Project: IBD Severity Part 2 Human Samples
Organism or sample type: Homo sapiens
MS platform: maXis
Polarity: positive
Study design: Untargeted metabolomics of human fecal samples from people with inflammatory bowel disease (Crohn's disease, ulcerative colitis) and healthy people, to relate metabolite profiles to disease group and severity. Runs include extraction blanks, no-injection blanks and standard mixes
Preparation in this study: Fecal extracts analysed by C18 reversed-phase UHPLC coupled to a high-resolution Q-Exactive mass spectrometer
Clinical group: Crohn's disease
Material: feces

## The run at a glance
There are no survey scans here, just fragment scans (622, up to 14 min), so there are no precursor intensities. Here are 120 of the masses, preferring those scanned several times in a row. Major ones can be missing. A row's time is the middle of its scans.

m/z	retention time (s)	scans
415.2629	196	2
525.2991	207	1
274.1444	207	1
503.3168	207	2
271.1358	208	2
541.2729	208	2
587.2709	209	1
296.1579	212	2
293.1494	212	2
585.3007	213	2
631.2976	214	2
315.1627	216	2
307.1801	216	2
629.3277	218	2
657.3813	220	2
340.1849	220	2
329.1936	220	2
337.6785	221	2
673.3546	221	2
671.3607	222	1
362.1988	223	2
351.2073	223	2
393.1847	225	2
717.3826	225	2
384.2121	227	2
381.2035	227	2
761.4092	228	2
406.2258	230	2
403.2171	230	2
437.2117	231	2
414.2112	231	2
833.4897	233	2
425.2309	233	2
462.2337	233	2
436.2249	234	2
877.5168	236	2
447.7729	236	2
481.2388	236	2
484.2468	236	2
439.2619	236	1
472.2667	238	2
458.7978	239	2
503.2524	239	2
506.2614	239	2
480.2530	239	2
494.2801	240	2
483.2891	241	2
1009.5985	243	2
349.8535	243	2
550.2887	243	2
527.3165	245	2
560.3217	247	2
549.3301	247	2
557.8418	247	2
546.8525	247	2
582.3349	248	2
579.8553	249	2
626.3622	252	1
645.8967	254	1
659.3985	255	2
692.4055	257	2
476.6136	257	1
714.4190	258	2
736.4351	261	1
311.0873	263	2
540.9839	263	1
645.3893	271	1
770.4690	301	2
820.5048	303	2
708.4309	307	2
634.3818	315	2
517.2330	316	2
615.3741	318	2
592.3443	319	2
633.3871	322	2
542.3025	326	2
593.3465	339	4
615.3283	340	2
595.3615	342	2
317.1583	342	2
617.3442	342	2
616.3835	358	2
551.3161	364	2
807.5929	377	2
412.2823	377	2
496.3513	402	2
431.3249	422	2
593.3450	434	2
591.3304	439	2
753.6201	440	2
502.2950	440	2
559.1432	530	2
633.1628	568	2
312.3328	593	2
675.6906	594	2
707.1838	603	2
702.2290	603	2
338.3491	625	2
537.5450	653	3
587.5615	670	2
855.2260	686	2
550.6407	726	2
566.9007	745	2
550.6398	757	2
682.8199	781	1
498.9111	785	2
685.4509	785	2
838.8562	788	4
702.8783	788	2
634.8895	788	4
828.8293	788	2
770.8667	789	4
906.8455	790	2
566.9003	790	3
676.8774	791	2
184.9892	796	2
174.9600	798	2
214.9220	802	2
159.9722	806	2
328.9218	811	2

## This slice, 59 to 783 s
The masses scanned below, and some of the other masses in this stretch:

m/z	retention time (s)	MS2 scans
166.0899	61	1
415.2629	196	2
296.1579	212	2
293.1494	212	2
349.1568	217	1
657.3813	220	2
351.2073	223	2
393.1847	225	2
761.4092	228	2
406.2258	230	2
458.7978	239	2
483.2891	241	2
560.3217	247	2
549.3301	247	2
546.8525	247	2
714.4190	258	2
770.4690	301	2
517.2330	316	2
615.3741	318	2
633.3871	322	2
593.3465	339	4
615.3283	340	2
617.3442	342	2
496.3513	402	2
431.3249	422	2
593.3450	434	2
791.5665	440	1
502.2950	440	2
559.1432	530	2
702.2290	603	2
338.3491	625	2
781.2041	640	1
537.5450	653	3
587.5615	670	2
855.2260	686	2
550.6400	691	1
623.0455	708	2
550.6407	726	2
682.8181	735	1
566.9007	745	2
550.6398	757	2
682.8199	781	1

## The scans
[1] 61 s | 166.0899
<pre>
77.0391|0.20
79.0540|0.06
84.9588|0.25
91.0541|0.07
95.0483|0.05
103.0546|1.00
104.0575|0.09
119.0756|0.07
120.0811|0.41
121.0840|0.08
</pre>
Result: Tentatively Phenylalanine, NC(Cc1ccccc1)C(=O)O or a related isomer (C9H11NO2, [M+H]+).
Assigned peaks:
- 120.0811 = C8H10N+ loss of CH2O2
- 103.0546 = C8H7+ loss of CH5NO2
- 95.0483 = C6H7O+ loss of C3H5NO
- 91.0541 = C7H7+ loss of C2H5NO2
- 79.0540 = C6H7+ loss of C3H5NO2
- 77.0391 = C6H5+ loss of C3H7NO2
Structure candidates for C9H11NO2 [M+H]+, most likely first:
- Phenylalanine, NC(Cc1ccccc1)C(=O)O: 0.35
- not listed: 0.65

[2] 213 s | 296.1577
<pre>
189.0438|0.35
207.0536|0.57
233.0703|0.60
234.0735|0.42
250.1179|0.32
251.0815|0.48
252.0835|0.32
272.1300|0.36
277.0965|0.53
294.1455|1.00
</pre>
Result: Reads as calcium adduct ion (CaC11H30NO3S+).

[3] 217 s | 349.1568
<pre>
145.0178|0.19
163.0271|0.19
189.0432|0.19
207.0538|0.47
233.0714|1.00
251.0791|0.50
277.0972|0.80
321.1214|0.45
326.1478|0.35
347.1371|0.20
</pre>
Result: Reads as metal adduct ion.

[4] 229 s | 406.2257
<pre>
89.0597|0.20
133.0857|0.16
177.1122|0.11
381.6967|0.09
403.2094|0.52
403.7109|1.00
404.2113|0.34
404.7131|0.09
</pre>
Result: Best ion formula, uncertain: C22H32NO6+. The call may need more than this one scan.

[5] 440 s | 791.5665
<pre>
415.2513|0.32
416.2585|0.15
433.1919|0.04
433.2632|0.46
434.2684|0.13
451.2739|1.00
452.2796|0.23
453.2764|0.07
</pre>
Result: Best ion formula, uncertain: C48H80KO6+. Another ion of the same compound would help confirm this. Much of the strong signal is not assigned to this ion.

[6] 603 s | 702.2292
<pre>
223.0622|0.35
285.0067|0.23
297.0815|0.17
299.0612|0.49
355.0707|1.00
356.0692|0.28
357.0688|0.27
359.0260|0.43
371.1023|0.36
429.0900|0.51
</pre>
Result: Reads as siloxane background ion.

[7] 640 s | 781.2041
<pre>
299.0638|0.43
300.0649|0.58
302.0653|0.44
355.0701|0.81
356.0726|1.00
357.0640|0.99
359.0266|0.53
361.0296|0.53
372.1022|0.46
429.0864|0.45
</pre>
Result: Reads as siloxane background ion. A better scan would help confirm this.

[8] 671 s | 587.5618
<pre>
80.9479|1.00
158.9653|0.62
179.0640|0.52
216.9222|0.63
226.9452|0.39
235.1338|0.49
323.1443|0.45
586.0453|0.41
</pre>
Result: Reads as inorganic or metal-containing ion. A better scan would help confirm this.

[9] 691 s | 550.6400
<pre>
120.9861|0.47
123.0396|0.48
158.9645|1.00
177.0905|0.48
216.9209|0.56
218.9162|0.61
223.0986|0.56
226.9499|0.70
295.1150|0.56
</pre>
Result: Reads as inorganic or metal-containing ion. A better scan would help confirm this.

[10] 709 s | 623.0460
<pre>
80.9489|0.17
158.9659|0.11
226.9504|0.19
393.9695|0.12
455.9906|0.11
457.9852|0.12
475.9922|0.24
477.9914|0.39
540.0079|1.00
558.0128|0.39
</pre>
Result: Reads as inorganic or metal-containing ion. A better scan would help confirm this.

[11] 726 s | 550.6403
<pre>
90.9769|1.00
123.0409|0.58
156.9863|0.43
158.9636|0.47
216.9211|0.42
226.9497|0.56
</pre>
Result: Reads as inorganic or metal-containing ion.

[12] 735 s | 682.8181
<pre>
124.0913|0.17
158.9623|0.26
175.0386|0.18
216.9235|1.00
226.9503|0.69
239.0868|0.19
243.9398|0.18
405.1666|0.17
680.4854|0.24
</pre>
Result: Reads as salt cluster ion (C8H12O19SNa7K2+).

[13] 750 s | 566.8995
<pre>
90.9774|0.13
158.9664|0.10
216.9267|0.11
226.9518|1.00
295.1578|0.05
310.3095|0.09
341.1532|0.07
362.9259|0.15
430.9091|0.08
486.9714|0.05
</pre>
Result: Reads as inorganic or metal-containing ion.

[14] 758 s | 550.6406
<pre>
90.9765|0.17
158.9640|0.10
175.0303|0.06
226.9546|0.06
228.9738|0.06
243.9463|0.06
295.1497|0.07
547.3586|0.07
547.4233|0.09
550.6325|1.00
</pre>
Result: Reads as inorganic or metal-containing ion. A better scan would help confirm this.

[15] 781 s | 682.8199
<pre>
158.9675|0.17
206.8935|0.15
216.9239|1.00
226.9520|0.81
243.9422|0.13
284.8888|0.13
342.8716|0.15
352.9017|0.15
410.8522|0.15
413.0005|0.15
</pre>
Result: Reads as inorganic or metal-containing ion.

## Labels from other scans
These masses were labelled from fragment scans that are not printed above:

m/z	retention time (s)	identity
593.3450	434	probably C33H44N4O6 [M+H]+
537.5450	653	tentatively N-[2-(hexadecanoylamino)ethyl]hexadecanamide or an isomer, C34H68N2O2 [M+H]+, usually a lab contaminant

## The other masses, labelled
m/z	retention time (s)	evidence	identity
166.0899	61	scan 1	tentatively Phenylalanine or an isomer, C9H11NO2 [M+H]+
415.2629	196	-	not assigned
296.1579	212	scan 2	probably a calcium adduct ion, in a PEG-type series, so probably a contaminant
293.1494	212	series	probably an ethoxylated polymer, in a series with steps of C2H4O
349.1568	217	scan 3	probably a metal adduct ion, in a PEG-type series, so probably a contaminant
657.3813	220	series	probably an ethoxylated polymer, in a series with steps of C2H4O
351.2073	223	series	probably an ethoxylated polymer, in a series with steps of C2H4O
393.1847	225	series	probably an ethoxylated polymer, in a series with steps of C2H4O
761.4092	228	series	probably an ethoxylated polymer, in a series with steps of C2H4O
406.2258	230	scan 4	tentatively C22H32NO6+, in a PEG-type series, so probably a contaminant
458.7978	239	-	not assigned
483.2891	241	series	probably an ethoxylated polymer, in a series with steps of C2H4O
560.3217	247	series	probably an ethoxylated polymer, in a series with steps of C2H4O
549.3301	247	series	probably an ethoxylated polymer, in a series with steps of C2H4O
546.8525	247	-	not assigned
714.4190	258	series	probably an ethoxylated polymer, in a series with steps of C2H4O
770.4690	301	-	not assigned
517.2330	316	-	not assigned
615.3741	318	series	probably an ethoxylated polymer, in a series with steps of C2H4O
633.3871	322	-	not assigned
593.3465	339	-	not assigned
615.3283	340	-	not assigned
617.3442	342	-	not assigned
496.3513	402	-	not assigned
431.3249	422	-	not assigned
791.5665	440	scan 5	tentatively C48H80KO6+ (the spectrum may be mixed)
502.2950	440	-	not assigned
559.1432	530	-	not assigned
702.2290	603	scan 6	probably a siloxane background ion
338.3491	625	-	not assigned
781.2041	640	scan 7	probably a siloxane background ion
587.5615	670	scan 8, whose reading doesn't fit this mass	not assigned
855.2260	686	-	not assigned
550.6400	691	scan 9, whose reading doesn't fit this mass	not assigned
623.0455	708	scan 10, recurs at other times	probably an inorganic or metal-containing ion (perhaps background, or a peak's tail)
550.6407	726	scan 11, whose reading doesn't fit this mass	not assigned
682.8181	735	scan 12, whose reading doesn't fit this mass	not assigned
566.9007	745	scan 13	probably an inorganic or metal-containing ion
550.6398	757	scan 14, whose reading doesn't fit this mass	not assigned
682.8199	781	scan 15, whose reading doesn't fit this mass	not assigned